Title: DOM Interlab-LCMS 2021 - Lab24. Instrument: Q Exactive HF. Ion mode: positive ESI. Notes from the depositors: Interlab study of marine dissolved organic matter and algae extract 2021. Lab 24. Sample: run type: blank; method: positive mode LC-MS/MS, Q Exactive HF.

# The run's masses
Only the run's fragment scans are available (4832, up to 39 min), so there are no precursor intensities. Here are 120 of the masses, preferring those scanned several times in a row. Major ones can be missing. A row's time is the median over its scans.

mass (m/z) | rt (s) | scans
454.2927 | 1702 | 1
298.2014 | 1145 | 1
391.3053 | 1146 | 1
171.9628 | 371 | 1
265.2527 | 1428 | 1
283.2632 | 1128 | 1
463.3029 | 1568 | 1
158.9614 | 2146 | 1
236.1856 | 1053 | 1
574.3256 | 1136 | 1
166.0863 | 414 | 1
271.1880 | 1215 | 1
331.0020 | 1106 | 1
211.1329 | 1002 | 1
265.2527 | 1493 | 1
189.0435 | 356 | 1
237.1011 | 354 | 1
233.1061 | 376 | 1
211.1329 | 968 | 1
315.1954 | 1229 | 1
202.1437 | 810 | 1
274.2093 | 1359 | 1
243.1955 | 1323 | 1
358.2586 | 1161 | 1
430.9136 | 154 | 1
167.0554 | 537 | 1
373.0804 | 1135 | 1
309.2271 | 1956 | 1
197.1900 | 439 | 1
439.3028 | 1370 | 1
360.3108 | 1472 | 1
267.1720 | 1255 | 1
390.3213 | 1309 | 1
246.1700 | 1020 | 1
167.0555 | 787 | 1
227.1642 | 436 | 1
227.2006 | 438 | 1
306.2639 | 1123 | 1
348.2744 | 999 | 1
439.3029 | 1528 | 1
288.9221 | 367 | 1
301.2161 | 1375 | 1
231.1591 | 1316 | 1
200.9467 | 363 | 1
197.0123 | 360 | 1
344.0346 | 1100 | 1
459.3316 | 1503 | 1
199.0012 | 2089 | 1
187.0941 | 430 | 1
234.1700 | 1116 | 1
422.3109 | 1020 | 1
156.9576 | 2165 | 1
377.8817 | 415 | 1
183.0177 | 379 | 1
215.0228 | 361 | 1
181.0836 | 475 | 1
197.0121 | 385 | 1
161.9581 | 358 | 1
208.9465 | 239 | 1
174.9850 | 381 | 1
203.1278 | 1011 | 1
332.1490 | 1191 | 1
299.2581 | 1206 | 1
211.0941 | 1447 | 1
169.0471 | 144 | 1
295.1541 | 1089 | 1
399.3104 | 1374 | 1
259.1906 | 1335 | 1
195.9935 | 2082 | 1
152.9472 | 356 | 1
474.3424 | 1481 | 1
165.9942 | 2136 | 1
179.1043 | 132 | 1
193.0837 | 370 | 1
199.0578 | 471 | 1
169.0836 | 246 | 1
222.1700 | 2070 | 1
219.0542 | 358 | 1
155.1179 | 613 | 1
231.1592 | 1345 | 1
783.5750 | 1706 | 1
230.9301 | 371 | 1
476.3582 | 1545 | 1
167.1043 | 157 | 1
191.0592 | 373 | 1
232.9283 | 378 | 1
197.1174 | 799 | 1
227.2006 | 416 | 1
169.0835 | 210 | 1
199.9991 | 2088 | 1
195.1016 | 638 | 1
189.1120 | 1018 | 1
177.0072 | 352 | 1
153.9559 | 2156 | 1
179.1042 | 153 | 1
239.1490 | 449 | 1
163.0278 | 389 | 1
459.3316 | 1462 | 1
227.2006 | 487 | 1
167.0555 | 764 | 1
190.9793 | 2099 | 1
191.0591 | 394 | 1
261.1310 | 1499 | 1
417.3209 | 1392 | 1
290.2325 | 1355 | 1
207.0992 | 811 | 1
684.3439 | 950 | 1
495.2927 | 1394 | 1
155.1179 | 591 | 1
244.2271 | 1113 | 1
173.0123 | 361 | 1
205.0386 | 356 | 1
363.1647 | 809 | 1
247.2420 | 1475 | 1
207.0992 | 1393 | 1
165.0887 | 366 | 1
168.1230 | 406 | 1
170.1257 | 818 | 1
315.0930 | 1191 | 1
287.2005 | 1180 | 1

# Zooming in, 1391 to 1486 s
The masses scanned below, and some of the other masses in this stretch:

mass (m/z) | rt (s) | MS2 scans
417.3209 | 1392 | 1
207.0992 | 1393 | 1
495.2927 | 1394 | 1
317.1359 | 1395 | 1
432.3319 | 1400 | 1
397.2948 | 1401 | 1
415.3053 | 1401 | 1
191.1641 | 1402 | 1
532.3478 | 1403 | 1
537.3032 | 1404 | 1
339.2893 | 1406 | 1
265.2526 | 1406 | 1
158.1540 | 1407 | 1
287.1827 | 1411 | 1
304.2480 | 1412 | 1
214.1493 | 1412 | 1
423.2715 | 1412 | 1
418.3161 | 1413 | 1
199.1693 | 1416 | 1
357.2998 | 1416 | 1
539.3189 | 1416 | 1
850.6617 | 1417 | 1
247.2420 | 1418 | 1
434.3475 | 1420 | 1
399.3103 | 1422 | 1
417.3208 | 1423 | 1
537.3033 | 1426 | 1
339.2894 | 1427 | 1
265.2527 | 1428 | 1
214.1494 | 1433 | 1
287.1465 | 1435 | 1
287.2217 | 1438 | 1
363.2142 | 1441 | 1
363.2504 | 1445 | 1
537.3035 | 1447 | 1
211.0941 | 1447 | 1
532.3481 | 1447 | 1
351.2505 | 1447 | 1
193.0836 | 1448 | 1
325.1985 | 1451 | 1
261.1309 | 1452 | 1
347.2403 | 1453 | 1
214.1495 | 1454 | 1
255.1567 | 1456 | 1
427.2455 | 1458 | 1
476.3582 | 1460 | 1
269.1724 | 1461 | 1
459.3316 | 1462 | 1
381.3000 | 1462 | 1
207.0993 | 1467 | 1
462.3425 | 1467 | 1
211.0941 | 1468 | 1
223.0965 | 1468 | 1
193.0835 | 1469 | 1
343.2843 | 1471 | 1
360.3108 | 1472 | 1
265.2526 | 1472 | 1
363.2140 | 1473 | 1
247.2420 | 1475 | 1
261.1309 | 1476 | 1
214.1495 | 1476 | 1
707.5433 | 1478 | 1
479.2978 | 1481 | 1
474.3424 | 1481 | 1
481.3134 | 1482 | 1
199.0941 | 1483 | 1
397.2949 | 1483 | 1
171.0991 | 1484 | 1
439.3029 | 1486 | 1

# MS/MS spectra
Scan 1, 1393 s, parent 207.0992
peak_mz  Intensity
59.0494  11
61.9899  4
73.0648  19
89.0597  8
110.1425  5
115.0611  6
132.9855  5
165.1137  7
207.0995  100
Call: Low-mass fragments fit 89.0597 C4H9O2+, 73.0648 C4H9O+, 59.0494 C3H7O+.

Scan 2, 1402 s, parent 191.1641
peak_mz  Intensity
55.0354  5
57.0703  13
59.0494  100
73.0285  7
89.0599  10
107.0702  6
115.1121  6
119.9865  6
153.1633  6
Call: Ion C10H23O3+, likely [M+H]+ of C10H22O3; structure open. Class: Organooxygen compounds.
Assigned peaks:
- 57.0703 C4H9+
- 59.0494 C3H7O+
- 73.0285 C3H5O2+
- 89.0599 C4H9O2+
- 107.0702 C4H11O3+
- 115.1121 C7H15O+

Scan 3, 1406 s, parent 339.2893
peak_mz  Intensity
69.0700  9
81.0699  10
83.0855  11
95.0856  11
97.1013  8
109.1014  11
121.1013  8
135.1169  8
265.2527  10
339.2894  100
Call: The ion is C21H39O3+. Class: Glycerolipids. This scan alone may not settle the call.
Assigned peaks:
- 69.0700 C5H9+
- 81.0699 C6H9+
- 83.0855 C6H11+
- 95.0856 C7H11+
- 97.1013 C7H13+
- 109.1014 C8H13+
- 121.1013 C9H13+
- 135.1169 C10H15+
- 265.2527 C18H33O+
- 339.2894 C21H39O3+ precursor

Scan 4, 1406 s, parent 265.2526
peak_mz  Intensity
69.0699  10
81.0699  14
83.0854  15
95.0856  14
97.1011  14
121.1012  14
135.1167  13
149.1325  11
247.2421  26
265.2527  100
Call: The ion is C18H33O+. Class: Fatty Acyls.
Assigned peaks:
- 69.0699 C5H9+
- 81.0699 C6H9+
- 83.0854 C6H11+
- 95.0856 C7H11+
- 97.1011 C7H13+
- 121.1012 C9H13+
- 135.1167 C10H15+
- 149.1325 C11H17+
- 247.2421 C18H31+
- 265.2527 C18H33O+ precursor

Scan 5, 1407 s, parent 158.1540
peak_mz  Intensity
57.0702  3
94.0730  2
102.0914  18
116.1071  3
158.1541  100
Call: Ion C9H20NO+, likely [M+H]+ of C9H19NO; structure open.
Possible structures for C9H19NO [M+H]+ (probability):
- 0.30 N,N-dibutylformamide, CCCCN(C=O)CCCC
- 0.70 none of these
Assigned peaks:
- 57.0702 C4H9+
- 102.0914 C5H12NO+
- 116.1071 C6H14NO+
- 158.1541 C9H20NO+ precursor

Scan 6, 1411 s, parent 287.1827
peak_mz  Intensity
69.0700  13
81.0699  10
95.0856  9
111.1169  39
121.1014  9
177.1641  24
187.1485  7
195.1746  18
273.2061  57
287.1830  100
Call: Low-mass fragments fit 121.1014 C9H13+, 111.1169 C8H15+, 95.0856 C7H11+, 81.0699 C6H9+, 69.0700 C5H9+.

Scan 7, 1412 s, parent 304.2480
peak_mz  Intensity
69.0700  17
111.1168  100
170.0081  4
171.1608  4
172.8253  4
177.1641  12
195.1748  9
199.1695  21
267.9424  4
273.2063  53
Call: Ion C16H34NO4+, likely [M+NH4]+ of C16H30O4; structure open. Class: Carboxylic acids and derivatives.
Possible structures for C16H30O4 [M+NH4]+ (probability):
- 0.48 2,2,4-Trimethyl-1,3-pentadienol diisobutyrate, CC(C)C(=O)OCC(C)(C)C(OC(=O)C(C)C)C(C)C
- 0.52 none of these
Assigned peaks:
- 69.0700 C5H9+
- 111.1168 C8H15+
- 177.1641 C13H21+
- 195.1748 C13H23O+
- 199.1695 C12H23O2+
- 273.2063 C15H29O4+

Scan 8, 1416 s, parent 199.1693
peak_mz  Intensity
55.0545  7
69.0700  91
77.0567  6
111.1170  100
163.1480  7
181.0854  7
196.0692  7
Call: The ion is C12H23O2+.
Assigned peaks:
- 55.0545 C4H7+
- 69.0700 C5H9+
- 111.1170 C8H15+
- 163.1480 C12H19+

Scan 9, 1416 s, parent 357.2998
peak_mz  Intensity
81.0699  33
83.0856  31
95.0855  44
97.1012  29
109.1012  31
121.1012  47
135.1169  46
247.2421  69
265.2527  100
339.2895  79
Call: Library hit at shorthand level: MG 18:1 | C21H40O4 | [M+H]+. The chain is known only by its carbons and double bonds. Belongs to monoacylglycerol.
Assigned peaks:
- 81.0699 C6H9+
- 83.0856 C6H11+
- 95.0855 C7H11+
- 97.1012 C7H13+
- 109.1012 C8H13+
- 121.1012 C9H13+
- 135.1169 C10H15+
- 247.2421 C18H31+
- 265.2527 C18H33O+
- 339.2895 C21H39O3+

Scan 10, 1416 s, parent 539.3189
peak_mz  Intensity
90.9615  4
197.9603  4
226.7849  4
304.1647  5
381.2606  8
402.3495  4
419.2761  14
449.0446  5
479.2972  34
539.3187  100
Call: Best ion formula, uncertain: C27H48NaO9+.
Assigned peaks:
- 304.1647 C16H25NaO4+•
- 381.2606 C20H38NaO5+
- 419.2761 C23H40NaO5+
- 479.2972 C25H44NaO7+
- 539.3187 C27H48NaO9+ precursor

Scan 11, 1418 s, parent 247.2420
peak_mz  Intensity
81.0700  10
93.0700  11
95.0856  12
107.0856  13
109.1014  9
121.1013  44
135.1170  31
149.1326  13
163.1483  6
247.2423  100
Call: The ion is C18H31+.
Assigned peaks:
- 81.0700 C6H9+
- 93.0700 C7H9+
- 95.0856 C7H11+
- 107.0856 C8H11+
- 109.1014 C8H13+
- 121.1013 C9H13+
- 135.1170 C10H15+
- 149.1326 C11H17+
- 163.1483 C12H19+
- 247.2423 C18H31+ precursor

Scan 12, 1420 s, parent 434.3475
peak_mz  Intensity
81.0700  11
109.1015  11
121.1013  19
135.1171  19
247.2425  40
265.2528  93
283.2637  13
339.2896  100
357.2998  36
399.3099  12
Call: Ion C23H48NO6+, likely [M+NH4]+ of C23H44O6; structure open.
Assigned peaks:
- 81.0700 C6H9+
- 109.1015 C8H13+
- 121.1013 C9H13+
- 135.1171 C10H15+
- 283.2637 C18H35O2+
- 339.2896 C21H39O3+
- 357.2998 C21H41O4+
- 399.3099 C23H43O5+

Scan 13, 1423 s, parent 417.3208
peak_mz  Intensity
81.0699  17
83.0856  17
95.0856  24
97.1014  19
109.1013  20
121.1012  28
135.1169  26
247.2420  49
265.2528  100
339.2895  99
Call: Elutes with scan 12, and together they fit one molecule, C23H44O6, as [M+NH4]+ there and [M+H]+ here. The ion is then C23H45O6+.
Assigned peaks:
- 81.0699 C6H9+
- 83.0856 C6H11+
- 95.0856 C7H11+
- 97.1014 C7H13+
- 109.1013 C8H13+
- 121.1012 C9H13+
- 135.1169 C10H15+
- 265.2528 C18H33O+
- 339.2895 C21H39O3+

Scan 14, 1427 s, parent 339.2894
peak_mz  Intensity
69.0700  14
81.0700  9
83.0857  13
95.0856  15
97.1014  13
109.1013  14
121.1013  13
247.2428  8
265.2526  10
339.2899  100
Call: The ion is C21H39O3+. Class: Glycerolipids.
Assigned peaks:
- 69.0700 C5H9+
- 81.0700 C6H9+
- 83.0857 C6H11+
- 95.0856 C7H11+
- 97.1014 C7H13+
- 109.1013 C8H13+
- 121.1013 C9H13+
- 247.2428 C18H31+
- 265.2526 C18H33O+
- 339.2899 C21H39O3+ precursor

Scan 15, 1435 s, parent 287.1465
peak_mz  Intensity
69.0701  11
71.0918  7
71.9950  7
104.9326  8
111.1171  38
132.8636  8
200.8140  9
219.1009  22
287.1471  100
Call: Low-mass fragments fit 111.1171 C8H15+, 69.0701 C5H9+.

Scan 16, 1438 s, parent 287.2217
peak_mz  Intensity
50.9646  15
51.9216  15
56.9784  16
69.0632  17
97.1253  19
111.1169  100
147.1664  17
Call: Ion C16H31O4+, likely [M+H]+ of C16H30O4; structure open.
Possible structures for C16H30O4 [M+H]+ (probability):
- 0.35 2,2,4-Trimethyl-1,3-pentadienol diisobutyrate, CC(C)C(=O)OCC(C)(C)C(OC(=O)C(C)C)C(C)C
- 0.65 none of these
Assigned peaks:
- 111.1169 C8H15+

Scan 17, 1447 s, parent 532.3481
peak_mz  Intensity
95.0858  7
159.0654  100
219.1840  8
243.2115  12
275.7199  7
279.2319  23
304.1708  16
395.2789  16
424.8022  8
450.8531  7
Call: Best ion formula, uncertain: C27H50NO9+.
Assigned peaks:
- 95.0858 C7H11+
- 159.0654 C7H11O4+
- 243.2115 C18H27+
- 279.2319 C18H31O2+
- 395.2789 C23H39O5+

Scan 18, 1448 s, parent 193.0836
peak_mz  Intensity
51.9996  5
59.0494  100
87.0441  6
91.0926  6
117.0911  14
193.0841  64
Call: Low-mass fragments fit 117.0911 C6H13O2+, 87.0441 C4H7O2+, 59.0494 C3H7O+. Ranked ion formulas (unconfirmed): C9H14NaO3+, score 0.09.

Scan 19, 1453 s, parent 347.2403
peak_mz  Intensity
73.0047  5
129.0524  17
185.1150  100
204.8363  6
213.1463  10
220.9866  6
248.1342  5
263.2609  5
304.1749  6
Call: The ion is C16H36NaO6+.
Assigned peaks:
- 129.0524 C4H10NaO3+
- 185.1150 C8H18NaO3+
- 213.1463 C10H22NaO3+

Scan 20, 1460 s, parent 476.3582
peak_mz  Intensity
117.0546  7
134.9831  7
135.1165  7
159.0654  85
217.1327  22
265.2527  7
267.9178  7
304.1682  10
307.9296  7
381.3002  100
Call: The ion is C25H50NO7+. Another ion of the same compound would help confirm this.
Assigned peaks:
- 117.0546 C5H9O3+
- 135.1165 C10H15+
- 159.0654 C7H11O4+
- 265.2527 C18H33O+
- 381.3002 C23H41O4+

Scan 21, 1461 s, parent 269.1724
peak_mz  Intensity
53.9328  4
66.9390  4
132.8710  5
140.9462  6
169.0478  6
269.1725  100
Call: Best ion formula, uncertain: C13H26NaO4+.

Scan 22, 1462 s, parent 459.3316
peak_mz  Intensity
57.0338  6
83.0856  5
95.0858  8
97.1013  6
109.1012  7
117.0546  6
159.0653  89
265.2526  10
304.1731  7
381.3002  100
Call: Best ion formula, uncertain: C25H47O7+.
Assigned peaks:
- 57.0338 C3H5O+
- 83.0856 C6H11+
- 95.0858 C7H11+
- 97.1013 C7H13+
- 109.1012 C8H13+
- 117.0546 C5H9O3+
- 159.0653 C7H11O4+
- 265.2526 C18H33O+
- 381.3002 C23H41O4+

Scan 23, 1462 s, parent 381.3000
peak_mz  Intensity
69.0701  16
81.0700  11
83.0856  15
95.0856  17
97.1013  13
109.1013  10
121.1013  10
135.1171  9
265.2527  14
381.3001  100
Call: The ion is C23H41O4+. Class: Glycerolipids.
Assigned peaks:
- 69.0701 C5H9+
- 81.0700 C6H9+
- 83.0856 C6H11+
- 95.0856 C7H11+
- 97.1013 C7H13+
- 109.1013 C8H13+
- 121.1013 C9H13+
- 135.1171 C10H15+
- 265.2527 C18H33O+
- 381.3001 C23H41O4+ precursor

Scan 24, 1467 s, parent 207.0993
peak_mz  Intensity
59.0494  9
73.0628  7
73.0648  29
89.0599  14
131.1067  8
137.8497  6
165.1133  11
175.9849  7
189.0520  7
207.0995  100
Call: Low-mass fragments fit 131.1067 C7H15O2+, 89.0599 C4H9O2+, 73.0648 C4H9O+, 59.0494 C3H7O+.

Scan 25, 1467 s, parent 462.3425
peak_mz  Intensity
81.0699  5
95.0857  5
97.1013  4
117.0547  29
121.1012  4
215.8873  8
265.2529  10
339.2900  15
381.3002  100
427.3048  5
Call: Ion C24H48NO7+, likely [M+NH4]+ of C24H44O7; structure open.
Assigned peaks:
- 81.0699 C6H9+
- 95.0857 C7H11+
- 97.1013 C7H13+
- 117.0547 C5H9O3+
- 265.2529 C18H33O+
- 339.2900 C21H39O3+
- 381.3002 C23H41O4+
- 427.3048 C24H43O6+

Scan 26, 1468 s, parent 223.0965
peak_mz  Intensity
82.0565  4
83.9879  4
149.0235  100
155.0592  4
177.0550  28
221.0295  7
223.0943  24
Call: Tentatively Diethyl phthalate, CCOC(=O)c1ccccc1C(=O)OCC (C12H14O4, [M+H]+).
Possible structures for C12H14O4 [M+H]+ (probability):
- 0.61 Diethyl phthalate, CCOC(=O)c1ccccc1C(=O)OCC
- 0.03 Monobutyl phthalate, CCCCOC(=O)c1ccccc1C(=O)O
- 0.36 none of these
Assigned peaks:
- 149.0235 C8H5O3+
- 177.0550 C10H9O3+
- 223.0943 C12H15O4+ precursor

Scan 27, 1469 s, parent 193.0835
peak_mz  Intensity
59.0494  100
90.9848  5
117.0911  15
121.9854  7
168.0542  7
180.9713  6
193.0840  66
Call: Low-mass fragments fit 117.0911 C6H13O2+, 59.0494 C3H7O+.

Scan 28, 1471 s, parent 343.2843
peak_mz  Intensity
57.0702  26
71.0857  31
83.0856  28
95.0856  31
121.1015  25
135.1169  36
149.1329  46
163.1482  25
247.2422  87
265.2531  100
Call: [M+H]+ of C20H38O4; a weak lead is 9-acetyloxyoctadecanoic acid, CCCCCCCCCC(CCCCCCCC(=O)O)OC(C)=O or something close to it. Class: Fatty Acyls.
Possible structures for C20H38O4 [M+H]+ (probability):
- 0.09 9-acetyloxyoctadecanoic acid, CCCCCCCCCC(CCCCCCCC(=O)O)OC(C)=O
- 0.07 12-acetyloxyoctadecanoic acid, CCCCCCC(CCCCCCCCCCC(=O)O)OC(C)=O
- 0.05 8-acetyloxyoctadecanoic acid, CCCCCCCCCCC(CCCCCCC(=O)O)OC(C)=O
- 0.03 10-acetyloxyoctadecanoic acid, CCCCCCCCC(CCCCCCCCC(=O)O)OC(C)=O
- 0.76 none of these
Assigned peaks:
- 57.0702 C4H9+
- 71.0857 C5H11+
- 83.0856 C6H11+
- 95.0856 C7H11+
- 121.1015 C9H13+
- 135.1169 C10H15+
- 149.1329 C11H17+
- 163.1482 C12H19+
- 247.2422 C18H31+
- 265.2531 C18H33O+

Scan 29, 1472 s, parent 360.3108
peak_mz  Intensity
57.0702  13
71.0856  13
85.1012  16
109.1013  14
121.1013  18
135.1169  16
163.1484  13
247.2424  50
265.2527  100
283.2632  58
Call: Appears at about the same time as scan 28, and together they fit one molecule, C20H38O4, as [M+H]+ there and [M+NH4]+ here. Going by this scan only: [M+NH4]+ of C20H38O4; a weak lead is 12-acetyloxyoctadecanoic acid, CCCCCCC(CCCCCCCCCCC(=O)O)OC(C)=O or something close to it. Class: Fatty Acyls.
Assigned peaks:
- 57.0702 C4H9+
- 71.0856 C5H11+
- 85.1012 C6H13+
- 109.1013 C8H13+
- 121.1013 C9H13+
- 135.1169 C10H15+
- 163.1484 C12H19+
- 247.2424 C18H31+
- 265.2527 C18H33O+
- 283.2632 C18H35O2+

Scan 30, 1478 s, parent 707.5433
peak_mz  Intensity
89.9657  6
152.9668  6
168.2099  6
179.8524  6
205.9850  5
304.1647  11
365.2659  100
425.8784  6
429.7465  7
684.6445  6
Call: Best ion formula, uncertain: C40H76NaO8+. Another ion of the same compound would help confirm this.
Assigned peaks:
- 365.2659 C20H38NaO4+

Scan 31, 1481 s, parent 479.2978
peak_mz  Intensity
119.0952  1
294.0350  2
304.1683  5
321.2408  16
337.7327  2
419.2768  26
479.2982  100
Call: Ion C25H44NaO7+, likely [M+Na]+ of C25H44O7; structure open.
Assigned peaks:
- 321.2408 C18H34NaO3+
- 419.2768 C23H40NaO5+
- 479.2982 C25H44NaO7+ precursor

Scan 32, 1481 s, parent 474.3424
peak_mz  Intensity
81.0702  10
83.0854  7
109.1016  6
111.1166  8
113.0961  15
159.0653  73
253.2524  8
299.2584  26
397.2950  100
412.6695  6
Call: Comes out with scan 31, and the two masses fit one molecule, C25H44O7, as [M+Na]+ there and [M+NH4]+ here. So this ion is probably C25H48NO7+.
Assigned peaks:
- 81.0702 C6H9+
- 83.0854 C6H11+
- 109.1016 C8H13+
- 111.1166 C8H15+
- 113.0961 C7H13O+
- 159.0653 C7H11O4+
- 253.2524 C17H33O+
- 299.2584 C18H35O3+
- 397.2950 C23H41O5+

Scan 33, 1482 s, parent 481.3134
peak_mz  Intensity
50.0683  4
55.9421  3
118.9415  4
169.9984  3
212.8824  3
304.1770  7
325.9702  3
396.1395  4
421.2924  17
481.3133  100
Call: The ion is C25H46NaO7+. Another ion of the same compound would help confirm this.

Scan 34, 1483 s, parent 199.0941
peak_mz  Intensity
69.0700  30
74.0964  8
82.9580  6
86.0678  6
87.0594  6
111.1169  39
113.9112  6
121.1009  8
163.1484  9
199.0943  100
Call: Low-mass fragments fit 69.0700 C5H9+.

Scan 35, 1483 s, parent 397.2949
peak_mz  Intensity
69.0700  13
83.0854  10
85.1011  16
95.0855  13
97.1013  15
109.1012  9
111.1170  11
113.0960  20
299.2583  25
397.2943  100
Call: The ion is C23H41O5+.
Assigned peaks:
- 69.0700 C5H9+
- 83.0854 C6H11+
- 85.1011 C6H13+
- 95.0855 C7H11+
- 97.1013 C7H13+
- 109.1012 C8H13+
- 111.1170 C8H15+
- 113.0960 C7H13O+
- 299.2583 C18H35O3+
- 397.2943 C23H41O5+ precursor

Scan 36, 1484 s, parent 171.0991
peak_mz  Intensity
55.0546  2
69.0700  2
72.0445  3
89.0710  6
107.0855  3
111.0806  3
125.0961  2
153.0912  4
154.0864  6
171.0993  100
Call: No annotation.

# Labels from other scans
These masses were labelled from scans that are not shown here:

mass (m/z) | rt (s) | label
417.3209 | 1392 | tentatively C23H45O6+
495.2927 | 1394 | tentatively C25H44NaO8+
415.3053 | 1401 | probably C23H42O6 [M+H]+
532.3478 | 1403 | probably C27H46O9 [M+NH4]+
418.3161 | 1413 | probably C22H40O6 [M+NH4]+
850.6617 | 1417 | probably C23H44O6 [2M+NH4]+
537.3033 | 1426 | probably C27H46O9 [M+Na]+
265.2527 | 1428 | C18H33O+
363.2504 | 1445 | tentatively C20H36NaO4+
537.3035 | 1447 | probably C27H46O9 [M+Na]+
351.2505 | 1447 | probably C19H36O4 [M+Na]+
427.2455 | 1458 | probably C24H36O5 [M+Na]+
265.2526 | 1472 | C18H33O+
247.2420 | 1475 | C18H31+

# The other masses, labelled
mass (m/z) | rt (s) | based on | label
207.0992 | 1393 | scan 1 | unknown
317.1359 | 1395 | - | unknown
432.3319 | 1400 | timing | probably [M+NH4]+ of the molecule that gives 415.3053 (C23H42O6)
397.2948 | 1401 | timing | probably [M+H-H2O]+ of the molecule that gives 415.3053 (C23H42O6)
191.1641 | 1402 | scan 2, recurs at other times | probably C10H22O3 [M+H]+ (perhaps background, or a peak's tail)
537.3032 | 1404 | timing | probably [M+Na]+ of the molecule that gives 532.3478 (C27H46O9)
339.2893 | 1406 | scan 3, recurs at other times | probably C21H39O3+ (perhaps background, or a peak's tail)
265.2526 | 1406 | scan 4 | C18H33O+
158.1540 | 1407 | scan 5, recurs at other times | probably C9H19NO [M+H]+ (perhaps background, or a peak's tail)
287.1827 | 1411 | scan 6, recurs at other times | unknown (perhaps background, or a peak's tail)
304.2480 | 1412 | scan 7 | probably C16H30O4 [M+NH4]+
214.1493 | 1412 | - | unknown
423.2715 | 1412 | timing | probably [M+Na]+ of the molecule that gives 418.3161 (C22H40O6)
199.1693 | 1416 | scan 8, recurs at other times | C12H23O2+ (perhaps background, or a peak's tail)
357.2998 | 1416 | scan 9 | putatively MG 18:1, C21H40O4 [M+H]+
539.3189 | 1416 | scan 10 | tentatively C27H48NaO9+
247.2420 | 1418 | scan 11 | C18H31+
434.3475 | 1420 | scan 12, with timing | probably [M+NH4]+ of the molecule that gives 417.3208 (C23H44O6)
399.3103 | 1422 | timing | probably [M+H-H2O]+ of the molecule that gives 417.3208 (C23H44O6)
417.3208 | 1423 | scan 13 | probably C23H44O6 [M+H]+
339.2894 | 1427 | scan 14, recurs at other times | C21H39O3+ (perhaps background, or a peak's tail)
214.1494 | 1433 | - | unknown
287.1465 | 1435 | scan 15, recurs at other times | unknown (perhaps background, or a peak's tail)
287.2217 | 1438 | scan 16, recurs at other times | probably C16H30O4 [M+H]+ (perhaps background, or a peak's tail)
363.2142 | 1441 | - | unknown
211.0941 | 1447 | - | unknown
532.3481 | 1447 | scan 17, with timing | probably [M+NH4]+ of the molecule that gives 537.3035 (C27H46O9)
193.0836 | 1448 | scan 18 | unknown
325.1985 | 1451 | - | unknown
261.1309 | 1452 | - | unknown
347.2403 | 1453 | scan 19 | C16H36NaO6+
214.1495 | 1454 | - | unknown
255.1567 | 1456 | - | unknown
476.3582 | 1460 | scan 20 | probably C25H50NO7+
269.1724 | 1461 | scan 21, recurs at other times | tentatively C13H26NaO4+ (perhaps background, or a peak's tail)
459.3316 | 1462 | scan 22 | tentatively C25H47O7+
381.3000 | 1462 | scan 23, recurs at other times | C23H41O4+ (perhaps background, or a peak's tail)
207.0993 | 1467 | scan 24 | unknown
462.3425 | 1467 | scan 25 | probably C24H44O7 [M+NH4]+
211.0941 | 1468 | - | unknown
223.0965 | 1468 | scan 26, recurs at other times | tentatively Diethyl phthalate, C12H14O4 [M+H]+, usually a lab contaminant (perhaps background, or a peak's tail)
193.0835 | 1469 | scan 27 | unknown
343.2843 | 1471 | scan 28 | tentatively 9-acetyloxyoctadecanoic acid or an isomer, C20H38O4 [M+H]+
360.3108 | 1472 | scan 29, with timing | tentatively 12-acetyloxyoctadecanoic acid or an isomer, C20H38O4 [M+NH4]+, though it may just be [M+NH4]+ of the molecule that gives 343.2843 (tentatively 9-acetyloxyoctadecanoic acid or an isomer)
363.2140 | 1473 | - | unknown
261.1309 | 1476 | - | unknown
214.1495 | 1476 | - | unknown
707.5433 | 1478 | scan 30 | tentatively C40H76NaO8+
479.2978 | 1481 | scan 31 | probably C25H44O7 [M+Na]+
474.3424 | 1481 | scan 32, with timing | probably [M+NH4]+ of the molecule that gives 479.2978 (C25H44O7)
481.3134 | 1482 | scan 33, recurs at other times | probably C25H46NaO7+ (perhaps background, or a peak's tail)
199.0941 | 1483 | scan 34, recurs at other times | unknown (perhaps background, or a peak's tail)
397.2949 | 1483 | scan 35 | C23H41O5+
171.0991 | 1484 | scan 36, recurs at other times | unknown (perhaps background, or a peak's tail)
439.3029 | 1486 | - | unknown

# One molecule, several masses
- At 1401 s, 3 masses probably come from one molecule, C23H42O6: 415.3053 [M+H]+, 432.3319 [M+NH4]+ and 397.2948 [M+H-H2O]+.
- At 1403 s, 2 masses probably come from one molecule, C27H46O9: 532.3478 [M+NH4]+ and 537.3032 [M+Na]+.
- At 1413 s, 2 masses probably come from one molecule, C22H40O6: 418.3161 [M+NH4]+ and 423.2715 [M+Na]+.
- At 1423 s, 3 masses probably come from one molecule, C23H44O6: 417.3208 [M+H]+, 434.3475 [M+NH4]+ and 399.3103 [M+H-H2O]+.
- At 1447 s, 2 masses probably come from one molecule, C27H46O9: 537.3035 [M+Na]+ and 532.3481 [M+NH4]+.
- At 1481 s, 2 masses probably come from one molecule, C25H44O7: 479.2978 [M+Na]+ and 474.3424 [M+NH4]+.